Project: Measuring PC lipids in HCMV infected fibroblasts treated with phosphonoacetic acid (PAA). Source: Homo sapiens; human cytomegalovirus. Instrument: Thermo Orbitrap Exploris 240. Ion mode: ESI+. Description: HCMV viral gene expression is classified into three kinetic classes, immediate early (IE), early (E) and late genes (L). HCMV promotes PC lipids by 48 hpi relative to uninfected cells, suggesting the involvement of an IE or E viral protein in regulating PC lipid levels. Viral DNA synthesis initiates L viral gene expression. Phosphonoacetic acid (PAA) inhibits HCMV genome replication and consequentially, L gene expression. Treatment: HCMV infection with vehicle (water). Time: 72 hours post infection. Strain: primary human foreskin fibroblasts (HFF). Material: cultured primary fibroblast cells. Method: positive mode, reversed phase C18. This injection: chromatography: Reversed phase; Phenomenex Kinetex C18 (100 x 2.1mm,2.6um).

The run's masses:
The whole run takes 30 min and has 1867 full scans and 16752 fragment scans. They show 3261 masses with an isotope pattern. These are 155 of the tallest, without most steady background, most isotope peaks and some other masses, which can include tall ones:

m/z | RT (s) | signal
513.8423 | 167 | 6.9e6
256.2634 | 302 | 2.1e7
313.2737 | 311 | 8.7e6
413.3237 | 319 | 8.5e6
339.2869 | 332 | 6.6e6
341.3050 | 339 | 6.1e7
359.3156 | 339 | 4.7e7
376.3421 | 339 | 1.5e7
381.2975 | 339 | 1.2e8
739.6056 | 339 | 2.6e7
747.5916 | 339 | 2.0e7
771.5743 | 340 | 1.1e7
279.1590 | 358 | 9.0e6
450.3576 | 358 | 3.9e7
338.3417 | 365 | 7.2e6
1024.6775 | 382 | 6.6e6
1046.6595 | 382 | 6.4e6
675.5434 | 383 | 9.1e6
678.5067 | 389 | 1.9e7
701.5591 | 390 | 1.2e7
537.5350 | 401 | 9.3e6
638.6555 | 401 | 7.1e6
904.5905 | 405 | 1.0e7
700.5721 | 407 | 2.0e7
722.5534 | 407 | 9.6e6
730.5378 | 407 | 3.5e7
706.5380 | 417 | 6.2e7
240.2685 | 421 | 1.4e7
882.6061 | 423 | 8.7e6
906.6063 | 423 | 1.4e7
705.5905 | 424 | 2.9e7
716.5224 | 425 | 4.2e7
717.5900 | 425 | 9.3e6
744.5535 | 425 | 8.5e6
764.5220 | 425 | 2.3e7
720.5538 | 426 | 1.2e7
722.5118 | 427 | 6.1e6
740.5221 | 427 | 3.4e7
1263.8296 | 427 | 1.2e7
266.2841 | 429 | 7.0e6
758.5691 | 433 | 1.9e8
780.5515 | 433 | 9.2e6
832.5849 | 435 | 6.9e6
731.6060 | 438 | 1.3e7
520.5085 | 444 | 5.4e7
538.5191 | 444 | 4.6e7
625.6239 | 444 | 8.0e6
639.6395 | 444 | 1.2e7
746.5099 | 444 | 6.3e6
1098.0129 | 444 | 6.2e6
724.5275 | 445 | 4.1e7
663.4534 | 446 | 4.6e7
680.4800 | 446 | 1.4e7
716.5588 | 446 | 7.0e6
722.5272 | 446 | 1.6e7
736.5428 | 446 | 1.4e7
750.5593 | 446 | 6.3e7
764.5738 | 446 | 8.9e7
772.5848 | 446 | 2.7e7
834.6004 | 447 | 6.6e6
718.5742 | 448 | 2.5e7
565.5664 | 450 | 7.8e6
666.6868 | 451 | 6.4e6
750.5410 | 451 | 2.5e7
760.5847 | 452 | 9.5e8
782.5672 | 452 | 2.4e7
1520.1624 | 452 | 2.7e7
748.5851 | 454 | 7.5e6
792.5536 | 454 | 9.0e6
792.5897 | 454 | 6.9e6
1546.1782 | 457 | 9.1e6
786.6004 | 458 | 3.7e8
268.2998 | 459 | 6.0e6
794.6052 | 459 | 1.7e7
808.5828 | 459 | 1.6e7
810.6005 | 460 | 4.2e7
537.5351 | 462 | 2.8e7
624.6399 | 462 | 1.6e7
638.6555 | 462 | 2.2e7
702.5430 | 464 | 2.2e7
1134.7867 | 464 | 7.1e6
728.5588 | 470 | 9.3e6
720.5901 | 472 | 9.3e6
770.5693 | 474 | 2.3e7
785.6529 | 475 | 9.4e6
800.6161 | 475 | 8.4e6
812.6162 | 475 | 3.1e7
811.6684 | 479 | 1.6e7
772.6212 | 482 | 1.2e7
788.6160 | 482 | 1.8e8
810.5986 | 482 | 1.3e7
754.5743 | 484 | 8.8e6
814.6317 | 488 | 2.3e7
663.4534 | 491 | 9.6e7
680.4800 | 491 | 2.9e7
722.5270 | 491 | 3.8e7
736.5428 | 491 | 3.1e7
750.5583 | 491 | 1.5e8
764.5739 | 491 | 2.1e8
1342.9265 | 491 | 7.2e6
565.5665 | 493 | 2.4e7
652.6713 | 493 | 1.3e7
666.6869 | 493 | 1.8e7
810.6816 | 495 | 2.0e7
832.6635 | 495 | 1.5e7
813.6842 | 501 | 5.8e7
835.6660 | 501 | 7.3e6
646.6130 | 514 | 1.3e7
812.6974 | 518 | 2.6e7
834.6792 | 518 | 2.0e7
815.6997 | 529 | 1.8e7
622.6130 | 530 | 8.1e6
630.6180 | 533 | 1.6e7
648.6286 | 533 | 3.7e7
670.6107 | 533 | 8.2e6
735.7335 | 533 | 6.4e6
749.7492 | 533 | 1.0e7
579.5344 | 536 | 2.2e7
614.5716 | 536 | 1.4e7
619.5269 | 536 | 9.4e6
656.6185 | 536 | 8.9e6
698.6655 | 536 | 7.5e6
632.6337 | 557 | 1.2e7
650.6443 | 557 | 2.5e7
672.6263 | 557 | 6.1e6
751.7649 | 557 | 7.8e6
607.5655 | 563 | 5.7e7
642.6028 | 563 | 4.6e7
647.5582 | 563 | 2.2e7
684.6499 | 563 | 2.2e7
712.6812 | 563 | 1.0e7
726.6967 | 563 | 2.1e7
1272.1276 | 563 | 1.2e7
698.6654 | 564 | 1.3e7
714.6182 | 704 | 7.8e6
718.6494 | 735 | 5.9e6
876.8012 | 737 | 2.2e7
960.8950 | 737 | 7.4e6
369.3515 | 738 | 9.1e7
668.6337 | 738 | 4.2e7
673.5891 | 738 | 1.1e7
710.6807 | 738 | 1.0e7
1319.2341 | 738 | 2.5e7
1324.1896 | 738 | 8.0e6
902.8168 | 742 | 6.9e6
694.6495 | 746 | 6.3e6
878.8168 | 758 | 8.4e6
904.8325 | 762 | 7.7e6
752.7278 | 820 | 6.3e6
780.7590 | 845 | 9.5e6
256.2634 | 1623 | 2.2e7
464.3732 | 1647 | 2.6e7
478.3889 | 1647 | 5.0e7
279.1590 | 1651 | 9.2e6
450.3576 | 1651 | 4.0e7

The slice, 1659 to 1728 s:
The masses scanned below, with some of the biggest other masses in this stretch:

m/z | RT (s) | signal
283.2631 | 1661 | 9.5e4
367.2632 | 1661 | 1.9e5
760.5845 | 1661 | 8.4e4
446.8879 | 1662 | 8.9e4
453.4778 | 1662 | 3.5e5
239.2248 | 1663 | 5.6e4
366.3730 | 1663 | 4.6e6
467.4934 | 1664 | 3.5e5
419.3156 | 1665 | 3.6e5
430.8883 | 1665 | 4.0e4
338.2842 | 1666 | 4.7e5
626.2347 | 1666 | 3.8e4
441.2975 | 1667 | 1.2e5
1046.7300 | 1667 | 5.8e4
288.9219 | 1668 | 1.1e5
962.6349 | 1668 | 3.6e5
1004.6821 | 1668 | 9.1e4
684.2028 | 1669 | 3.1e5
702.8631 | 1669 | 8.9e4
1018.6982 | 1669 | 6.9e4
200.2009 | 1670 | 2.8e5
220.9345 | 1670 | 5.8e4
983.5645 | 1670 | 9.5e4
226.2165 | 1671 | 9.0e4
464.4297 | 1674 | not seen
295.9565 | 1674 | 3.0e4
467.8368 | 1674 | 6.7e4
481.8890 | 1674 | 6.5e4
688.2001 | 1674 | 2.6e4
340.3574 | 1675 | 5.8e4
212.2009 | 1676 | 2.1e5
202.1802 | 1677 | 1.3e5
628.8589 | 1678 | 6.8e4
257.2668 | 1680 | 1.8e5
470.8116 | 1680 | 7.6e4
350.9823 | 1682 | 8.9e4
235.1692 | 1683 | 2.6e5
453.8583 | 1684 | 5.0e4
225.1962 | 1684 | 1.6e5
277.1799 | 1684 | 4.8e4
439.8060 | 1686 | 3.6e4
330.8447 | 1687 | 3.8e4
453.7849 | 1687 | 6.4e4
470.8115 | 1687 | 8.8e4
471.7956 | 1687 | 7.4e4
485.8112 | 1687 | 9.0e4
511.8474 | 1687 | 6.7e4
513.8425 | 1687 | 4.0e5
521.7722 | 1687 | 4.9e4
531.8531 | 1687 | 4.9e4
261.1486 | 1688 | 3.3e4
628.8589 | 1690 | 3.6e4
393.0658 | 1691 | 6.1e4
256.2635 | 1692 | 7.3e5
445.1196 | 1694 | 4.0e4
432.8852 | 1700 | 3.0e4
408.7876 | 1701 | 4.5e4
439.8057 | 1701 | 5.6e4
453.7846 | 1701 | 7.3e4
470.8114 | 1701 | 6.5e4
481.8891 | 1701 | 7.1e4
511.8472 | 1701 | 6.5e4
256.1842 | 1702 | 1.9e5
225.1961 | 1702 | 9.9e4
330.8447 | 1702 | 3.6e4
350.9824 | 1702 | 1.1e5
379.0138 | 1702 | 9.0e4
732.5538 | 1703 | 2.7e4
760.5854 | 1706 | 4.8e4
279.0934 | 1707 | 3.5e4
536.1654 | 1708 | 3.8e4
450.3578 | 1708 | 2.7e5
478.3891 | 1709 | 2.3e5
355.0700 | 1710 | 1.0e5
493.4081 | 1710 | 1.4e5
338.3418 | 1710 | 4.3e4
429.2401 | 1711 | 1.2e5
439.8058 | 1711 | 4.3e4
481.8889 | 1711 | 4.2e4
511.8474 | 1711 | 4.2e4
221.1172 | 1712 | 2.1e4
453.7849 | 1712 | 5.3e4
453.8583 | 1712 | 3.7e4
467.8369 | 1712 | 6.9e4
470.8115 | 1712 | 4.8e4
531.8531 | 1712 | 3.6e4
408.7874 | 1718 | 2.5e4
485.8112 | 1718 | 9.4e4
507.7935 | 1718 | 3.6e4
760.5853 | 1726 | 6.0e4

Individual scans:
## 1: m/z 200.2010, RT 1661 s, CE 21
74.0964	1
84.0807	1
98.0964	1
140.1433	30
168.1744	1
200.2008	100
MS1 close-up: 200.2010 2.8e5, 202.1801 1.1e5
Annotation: Likely formula C12H25NO ([M+H]+, ion C12H26NO+).
Peak formulas, by exact mass:
- 140.1433 C9H18N+ (loss of C3H8O)
- 200.2008 C12H26NO+ precursor

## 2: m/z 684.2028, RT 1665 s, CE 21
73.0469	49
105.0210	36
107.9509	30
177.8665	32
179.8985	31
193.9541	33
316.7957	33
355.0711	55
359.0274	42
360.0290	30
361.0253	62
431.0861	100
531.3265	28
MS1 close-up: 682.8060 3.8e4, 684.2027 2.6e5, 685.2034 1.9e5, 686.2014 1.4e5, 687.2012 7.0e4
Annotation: Likely siloxane background ion. A better scan would help confirm this.

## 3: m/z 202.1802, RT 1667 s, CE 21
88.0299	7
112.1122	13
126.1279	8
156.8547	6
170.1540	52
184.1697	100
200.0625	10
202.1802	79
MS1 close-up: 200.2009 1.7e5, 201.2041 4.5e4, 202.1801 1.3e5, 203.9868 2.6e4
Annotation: Likely formula C11H23NO2 ([M+H]+, ion C11H24NO2+).
Peak formulas, by exact mass:
- 112.1122 C7H14N+ (loss of C4H10O2)
- 126.1279 C8H16N+ (loss of C3H8O2)
- 170.1540 C10H20NO+ (loss of CH4O)
- 184.1697 C11H22NO+ (loss of H2O)
- 202.1802 C11H24NO2+ precursor
Chance of each structure for C11H23NO2 [M+H]+:
- 0.11 11-aminoundecanoicacid, NCCCCCCCCCCC(=O)O
- 0.89 other

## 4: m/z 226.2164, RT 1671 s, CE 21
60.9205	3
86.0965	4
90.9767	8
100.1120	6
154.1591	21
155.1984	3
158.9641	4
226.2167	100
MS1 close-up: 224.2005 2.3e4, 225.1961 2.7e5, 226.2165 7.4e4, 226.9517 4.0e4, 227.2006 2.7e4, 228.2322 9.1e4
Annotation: Composition C14H28NO+; not identified further.
Peak formulas, by exact mass:
- 86.0965 C5H12N+
- 100.1120 C6H14N+
- 154.1591 C10H20N+ (loss of C4H8O)
- 226.2167 C14H28NO+ precursor

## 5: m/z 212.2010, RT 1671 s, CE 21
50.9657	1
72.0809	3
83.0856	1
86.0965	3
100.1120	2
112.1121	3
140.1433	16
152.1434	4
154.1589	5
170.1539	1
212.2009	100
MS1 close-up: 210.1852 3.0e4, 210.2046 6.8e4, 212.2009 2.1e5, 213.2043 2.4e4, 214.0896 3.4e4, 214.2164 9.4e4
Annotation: Composition C13H26NO+; not identified further.
Peak formulas, by exact mass:
- 72.0809 C4H10N+
- 83.0856 C6H11+
- 86.0965 C5H12N+
- 100.1120 C6H14N+
- 112.1121 C7H14N+
- 140.1433 C9H18N+ (loss of C4H8O)
- 152.1434 C10H18N+ (loss of C3H8O)
- 154.1589 C10H20N+ (loss of C3H6O)
- 170.1539 C10H20NO+ (loss of C3H6)
- 212.2009 C13H26NO+ precursor

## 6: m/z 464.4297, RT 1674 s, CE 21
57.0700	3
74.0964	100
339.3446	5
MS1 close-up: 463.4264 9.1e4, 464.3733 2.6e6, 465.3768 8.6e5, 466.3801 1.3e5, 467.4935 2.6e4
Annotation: Ion formula probably C29H55N2O2+. The selected precursor is its M+1 isotope peak.

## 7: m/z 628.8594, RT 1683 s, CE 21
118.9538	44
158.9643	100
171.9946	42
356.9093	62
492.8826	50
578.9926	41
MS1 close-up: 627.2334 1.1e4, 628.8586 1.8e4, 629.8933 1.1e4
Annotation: Likely inorganic or metal-containing ion.

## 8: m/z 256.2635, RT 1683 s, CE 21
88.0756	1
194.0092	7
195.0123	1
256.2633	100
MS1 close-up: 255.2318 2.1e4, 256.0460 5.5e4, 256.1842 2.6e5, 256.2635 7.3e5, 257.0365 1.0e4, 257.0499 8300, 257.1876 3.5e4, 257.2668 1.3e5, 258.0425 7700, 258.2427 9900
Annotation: Composition C16H34NO+; not identified further. A better scan would help confirm this.

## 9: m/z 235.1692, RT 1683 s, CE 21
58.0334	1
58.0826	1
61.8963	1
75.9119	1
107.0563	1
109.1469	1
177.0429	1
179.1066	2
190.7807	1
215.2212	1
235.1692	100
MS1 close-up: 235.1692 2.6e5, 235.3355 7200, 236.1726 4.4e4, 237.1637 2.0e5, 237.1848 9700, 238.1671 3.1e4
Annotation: Likely formula C15H22O2 ([M+H]+, ion C15H23O2+).

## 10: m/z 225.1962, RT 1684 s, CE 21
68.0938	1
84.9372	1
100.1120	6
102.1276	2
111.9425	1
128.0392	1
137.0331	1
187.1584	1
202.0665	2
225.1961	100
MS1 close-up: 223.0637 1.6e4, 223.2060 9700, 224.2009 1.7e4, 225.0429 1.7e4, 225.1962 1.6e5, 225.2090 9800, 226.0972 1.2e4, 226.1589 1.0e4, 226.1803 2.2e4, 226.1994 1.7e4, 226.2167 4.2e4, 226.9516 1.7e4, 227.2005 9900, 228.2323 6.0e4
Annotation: Tentatively Dicyclohexylurea, O=C(NC1CCCCC1)NC1CCCCC1 (C13H24N2O, [M+H]+).

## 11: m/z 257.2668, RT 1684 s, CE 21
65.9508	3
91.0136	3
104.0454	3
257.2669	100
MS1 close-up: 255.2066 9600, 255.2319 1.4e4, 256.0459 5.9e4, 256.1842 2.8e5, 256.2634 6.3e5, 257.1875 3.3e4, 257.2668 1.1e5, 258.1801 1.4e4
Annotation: Ion formula probably C16H34NO+. The selected precursor is its M+1 isotope peak.

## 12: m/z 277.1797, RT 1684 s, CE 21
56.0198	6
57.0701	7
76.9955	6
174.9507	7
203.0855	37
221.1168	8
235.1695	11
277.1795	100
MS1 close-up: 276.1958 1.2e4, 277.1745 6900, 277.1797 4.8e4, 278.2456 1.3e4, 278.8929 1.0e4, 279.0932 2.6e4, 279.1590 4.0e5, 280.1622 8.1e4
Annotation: Ion formula probably C17H25O3+.

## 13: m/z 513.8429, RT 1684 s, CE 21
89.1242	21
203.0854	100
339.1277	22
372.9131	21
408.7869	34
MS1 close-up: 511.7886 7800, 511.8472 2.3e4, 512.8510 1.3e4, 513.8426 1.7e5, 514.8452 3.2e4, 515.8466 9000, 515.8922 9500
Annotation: Likely inorganic or metal-containing ion. A better scan would help confirm this.

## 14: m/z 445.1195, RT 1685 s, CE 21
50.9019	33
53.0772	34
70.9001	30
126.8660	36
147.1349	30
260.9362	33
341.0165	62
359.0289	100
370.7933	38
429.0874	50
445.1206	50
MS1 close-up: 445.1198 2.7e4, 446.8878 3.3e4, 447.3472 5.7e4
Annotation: Likely siloxane background ion. A better scan would help confirm this.

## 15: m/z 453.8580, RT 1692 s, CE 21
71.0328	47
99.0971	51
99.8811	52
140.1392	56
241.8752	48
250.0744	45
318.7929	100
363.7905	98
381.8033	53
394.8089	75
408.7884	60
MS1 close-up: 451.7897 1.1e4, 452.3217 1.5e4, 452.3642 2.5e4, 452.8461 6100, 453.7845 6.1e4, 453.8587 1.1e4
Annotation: Likely inorganic or metal-containing ion. The spectrum may be mixed.

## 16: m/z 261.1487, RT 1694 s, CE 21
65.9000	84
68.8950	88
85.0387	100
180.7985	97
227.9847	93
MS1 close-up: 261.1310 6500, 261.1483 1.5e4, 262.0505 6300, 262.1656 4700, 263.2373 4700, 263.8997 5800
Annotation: Composition C16H21O3+; not identified further. Another ion of the same compound would help confirm this. Some main peaks are unassigned, so the spectrum may be mixed.

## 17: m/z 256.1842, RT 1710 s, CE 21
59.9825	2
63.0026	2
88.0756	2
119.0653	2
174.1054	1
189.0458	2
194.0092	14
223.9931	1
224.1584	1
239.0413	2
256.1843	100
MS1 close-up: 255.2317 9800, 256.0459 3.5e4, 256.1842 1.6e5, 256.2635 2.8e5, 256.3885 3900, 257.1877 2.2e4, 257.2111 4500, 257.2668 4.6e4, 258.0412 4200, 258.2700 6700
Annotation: No formula scored well. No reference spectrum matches. The spectrum may be mixed.

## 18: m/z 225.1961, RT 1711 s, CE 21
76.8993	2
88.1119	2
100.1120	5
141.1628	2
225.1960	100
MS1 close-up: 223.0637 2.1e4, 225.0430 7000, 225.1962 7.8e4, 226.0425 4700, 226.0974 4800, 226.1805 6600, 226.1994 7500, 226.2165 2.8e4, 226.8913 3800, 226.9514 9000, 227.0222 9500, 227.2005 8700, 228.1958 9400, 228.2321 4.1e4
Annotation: Likely formula C13H24N2O ([M+H]+, ion C13H25N2O+).
Peak formulas, by exact mass:
- 88.1119 C5H14N+
- 100.1120 C6H14N+
- 141.1628 C10H21+ (loss of C3H4N2O)
- 225.1960 C13H25N2O+ precursor
Chance of each structure for C13H24N2O [M+H]+:
- 0.36 Dicyclohexylurea, O=C(NC1CCCCC1)NC1CCCCC1
- 0.64 other

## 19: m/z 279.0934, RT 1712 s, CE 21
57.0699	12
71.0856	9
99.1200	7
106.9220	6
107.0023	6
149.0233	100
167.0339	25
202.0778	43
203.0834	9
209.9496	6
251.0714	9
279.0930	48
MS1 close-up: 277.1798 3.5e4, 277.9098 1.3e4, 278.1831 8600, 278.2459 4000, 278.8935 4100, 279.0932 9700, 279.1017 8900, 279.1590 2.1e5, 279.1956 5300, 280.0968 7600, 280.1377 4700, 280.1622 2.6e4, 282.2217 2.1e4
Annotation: No formula scored well. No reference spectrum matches. The spectrum may be mixed.

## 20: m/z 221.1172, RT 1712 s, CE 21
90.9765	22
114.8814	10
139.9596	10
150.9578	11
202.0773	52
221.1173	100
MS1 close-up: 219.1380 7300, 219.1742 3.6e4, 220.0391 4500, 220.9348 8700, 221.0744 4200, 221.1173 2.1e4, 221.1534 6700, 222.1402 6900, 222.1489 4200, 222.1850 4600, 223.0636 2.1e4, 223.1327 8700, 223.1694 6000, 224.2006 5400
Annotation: Ion formula probably C13H17O3+. Possibly formed in the source.

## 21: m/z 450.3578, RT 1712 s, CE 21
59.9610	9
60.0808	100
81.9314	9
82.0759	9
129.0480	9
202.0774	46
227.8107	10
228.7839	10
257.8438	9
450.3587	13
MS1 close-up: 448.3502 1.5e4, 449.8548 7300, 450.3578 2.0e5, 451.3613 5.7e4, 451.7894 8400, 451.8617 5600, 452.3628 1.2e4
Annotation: Ion formula probably C27H48NO4+. A better scan would help confirm this.
Peak formulas, by exact mass:
- 60.0808 C3H10N+
- 450.3587 C27H48NO4+ precursor

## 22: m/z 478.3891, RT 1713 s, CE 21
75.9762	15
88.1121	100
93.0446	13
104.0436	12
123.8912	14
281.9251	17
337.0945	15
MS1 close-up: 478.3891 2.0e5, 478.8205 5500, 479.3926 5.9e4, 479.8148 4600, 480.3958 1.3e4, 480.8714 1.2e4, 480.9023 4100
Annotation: Ion formula probably C29H52NO4+. Class: Steroids and steroid derivatives.
Peak formulas, by exact mass:
- 88.1121 C5H14N+

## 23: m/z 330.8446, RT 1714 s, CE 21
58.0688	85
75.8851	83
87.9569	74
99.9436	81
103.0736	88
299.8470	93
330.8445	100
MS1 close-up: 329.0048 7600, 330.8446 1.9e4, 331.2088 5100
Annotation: Likely inorganic or metal-containing ion.

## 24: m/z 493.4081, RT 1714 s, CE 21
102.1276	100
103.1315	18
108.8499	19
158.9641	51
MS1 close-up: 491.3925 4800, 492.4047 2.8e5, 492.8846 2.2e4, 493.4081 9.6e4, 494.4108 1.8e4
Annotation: [M+H]+ of C30H53NO4; a weak lead is CCCCCCNC(=O)CCC(C)C1CCC2C3C(O)CC4CC(O)CCC4(C)C3CC(O)C12C or something close to it. The selected precursor is its M+1 isotope peak.

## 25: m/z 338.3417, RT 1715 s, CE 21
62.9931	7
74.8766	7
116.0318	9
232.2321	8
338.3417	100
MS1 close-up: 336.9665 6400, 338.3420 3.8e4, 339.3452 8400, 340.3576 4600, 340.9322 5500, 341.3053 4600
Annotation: Ion formula probably C22H44NO+. A better scan would help confirm this.

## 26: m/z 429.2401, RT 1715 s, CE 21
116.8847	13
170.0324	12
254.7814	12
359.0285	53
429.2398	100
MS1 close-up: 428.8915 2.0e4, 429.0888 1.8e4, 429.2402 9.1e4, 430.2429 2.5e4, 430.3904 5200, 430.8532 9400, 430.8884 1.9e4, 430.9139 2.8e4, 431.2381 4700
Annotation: Likely siloxane background ion. A better scan would help confirm this.

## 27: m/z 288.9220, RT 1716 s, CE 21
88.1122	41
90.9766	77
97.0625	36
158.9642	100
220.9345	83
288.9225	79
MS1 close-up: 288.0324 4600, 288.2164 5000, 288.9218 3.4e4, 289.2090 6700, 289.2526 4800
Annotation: Likely inorganic or metal-containing ion.

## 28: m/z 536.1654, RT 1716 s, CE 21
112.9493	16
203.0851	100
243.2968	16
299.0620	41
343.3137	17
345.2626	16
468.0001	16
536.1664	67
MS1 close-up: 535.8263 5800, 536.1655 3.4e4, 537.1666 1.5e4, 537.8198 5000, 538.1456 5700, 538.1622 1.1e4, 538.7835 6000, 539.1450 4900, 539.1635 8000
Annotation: Likely siloxane background ion. A better scan would help confirm this.

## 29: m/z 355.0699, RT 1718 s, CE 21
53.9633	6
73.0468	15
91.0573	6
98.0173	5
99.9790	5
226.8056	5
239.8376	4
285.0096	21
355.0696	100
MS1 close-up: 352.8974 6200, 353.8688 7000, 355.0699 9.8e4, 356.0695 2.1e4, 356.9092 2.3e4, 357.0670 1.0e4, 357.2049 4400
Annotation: Likely siloxane background ion.

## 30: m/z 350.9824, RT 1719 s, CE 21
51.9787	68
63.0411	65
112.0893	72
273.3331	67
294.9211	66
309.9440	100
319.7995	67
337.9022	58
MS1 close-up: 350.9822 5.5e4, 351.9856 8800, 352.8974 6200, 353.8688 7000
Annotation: Likely inorganic or metal-containing ion.

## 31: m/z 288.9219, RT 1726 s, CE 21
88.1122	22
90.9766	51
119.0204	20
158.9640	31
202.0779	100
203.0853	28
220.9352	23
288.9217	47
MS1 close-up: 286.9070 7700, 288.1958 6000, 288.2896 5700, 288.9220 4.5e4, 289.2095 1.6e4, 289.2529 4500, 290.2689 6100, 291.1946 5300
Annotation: Likely inorganic or metal-containing ion.

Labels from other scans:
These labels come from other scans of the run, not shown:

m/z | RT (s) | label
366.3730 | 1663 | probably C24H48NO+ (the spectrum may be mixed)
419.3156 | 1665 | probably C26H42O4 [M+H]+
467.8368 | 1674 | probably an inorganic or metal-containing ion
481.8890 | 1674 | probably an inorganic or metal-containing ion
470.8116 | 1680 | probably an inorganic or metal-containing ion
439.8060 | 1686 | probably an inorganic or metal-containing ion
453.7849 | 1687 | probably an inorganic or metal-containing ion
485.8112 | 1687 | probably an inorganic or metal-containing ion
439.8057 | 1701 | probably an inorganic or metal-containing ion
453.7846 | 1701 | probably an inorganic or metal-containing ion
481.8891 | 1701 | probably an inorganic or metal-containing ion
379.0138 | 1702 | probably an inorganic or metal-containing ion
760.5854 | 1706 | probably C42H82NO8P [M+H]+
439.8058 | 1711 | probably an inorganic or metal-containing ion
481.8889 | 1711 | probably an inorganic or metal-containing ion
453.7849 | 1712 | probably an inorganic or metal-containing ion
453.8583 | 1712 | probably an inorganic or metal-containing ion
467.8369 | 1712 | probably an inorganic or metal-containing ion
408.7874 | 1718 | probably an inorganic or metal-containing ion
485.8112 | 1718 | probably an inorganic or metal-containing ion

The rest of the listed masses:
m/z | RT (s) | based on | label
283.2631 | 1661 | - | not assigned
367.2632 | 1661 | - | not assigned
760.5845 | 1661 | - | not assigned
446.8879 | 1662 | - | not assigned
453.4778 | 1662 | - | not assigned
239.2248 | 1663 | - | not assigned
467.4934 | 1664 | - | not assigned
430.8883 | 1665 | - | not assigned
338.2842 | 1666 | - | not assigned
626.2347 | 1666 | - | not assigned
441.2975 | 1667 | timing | probably [M+Na]+ of the molecule that gives 419.3156 (C26H42O4)
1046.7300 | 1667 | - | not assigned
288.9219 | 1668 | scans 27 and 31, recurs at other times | probably an inorganic or metal-containing ion (perhaps background, or a peak's tail)
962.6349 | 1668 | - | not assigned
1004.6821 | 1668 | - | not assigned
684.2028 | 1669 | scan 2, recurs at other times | probably a siloxane background ion (perhaps background, or a peak's tail)
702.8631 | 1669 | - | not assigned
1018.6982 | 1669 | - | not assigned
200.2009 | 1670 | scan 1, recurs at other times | probably C12H25NO [M+H]+ (perhaps background, or a peak's tail)
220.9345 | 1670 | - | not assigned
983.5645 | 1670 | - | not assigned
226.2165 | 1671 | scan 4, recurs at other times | C14H28NO+ (perhaps background, or a peak's tail)
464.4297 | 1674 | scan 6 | perhaps an isotope peak of C29H55N2O2+ (not in the survey scan, so doubtful)
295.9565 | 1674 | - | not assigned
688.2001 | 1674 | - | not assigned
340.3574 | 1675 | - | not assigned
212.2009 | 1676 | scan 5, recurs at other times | C13H26NO+ (perhaps background, or a peak's tail)
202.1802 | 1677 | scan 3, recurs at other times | probably C11H23NO2 [M+H]+ (perhaps background, or a peak's tail)
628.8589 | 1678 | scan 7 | probably an inorganic or metal-containing ion
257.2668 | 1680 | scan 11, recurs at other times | perhaps an isotope peak of C16H34NO+ (perhaps background, or a peak's tail)
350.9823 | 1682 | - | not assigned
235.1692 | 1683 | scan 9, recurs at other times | probably C15H22O2 [M+H]+ (perhaps background, or a peak's tail)
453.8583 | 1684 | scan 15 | probably an inorganic or metal-containing ion
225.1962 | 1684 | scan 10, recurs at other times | tentatively Dicyclohexylurea, C13H24N2O [M+H]+, usually a lab contaminant (perhaps background, or a peak's tail)
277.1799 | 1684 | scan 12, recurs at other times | tentatively C17H25O3+ (perhaps background, or a peak's tail)
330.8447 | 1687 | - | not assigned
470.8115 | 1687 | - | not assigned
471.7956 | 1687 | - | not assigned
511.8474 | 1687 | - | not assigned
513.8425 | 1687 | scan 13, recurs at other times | probably an inorganic or metal-containing ion (perhaps background, or a peak's tail)
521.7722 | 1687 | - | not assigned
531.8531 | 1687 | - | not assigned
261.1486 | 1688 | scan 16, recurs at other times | probably C16H21O3+ (the spectrum may be mixed) (perhaps background, or a peak's tail)
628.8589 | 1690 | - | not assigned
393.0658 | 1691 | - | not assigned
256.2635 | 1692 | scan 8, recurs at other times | probably C16H34NO+ (perhaps background, or a peak's tail)
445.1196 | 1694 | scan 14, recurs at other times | probably a siloxane background ion (perhaps background, or a peak's tail)
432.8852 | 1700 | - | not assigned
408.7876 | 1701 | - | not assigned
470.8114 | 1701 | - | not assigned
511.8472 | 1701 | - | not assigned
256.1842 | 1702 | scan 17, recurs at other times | not assigned (perhaps background, or a peak's tail)
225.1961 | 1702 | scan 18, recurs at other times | probably C13H24N2O [M+H]+ (perhaps background, or a peak's tail)
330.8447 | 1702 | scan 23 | probably an inorganic or metal-containing ion
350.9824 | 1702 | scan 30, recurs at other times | probably an inorganic or metal-containing ion (perhaps background, or a peak's tail)
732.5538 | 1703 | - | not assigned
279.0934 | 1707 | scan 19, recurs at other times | not assigned (perhaps background, or a peak's tail)
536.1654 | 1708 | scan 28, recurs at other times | probably a siloxane background ion (perhaps background, or a peak's tail)
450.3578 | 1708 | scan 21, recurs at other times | tentatively C27H48NO4+ (perhaps background, or a peak's tail)
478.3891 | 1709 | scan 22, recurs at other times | tentatively C29H52NO4+ (perhaps background, or a peak's tail)
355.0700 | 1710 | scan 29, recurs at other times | probably a siloxane background ion (perhaps background, or a peak's tail)
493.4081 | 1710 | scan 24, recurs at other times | perhaps an isotope peak of C30H54NO4+ (perhaps background, or a peak's tail)
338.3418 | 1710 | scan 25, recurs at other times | tentatively C22H44NO+ (perhaps background, or a peak's tail)
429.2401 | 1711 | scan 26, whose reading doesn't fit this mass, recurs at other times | not assigned (perhaps background, or a peak's tail)
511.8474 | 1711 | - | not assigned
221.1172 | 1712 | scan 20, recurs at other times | tentatively C13H17O3+ (perhaps background, or a peak's tail)
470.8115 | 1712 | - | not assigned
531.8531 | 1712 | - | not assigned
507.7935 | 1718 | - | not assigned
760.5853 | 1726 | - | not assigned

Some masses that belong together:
- At 1665 s, 2 masses probably come from one molecule, C26H42O4: 419.3156 [M+H]+ and 441.2975 [M+Na]+.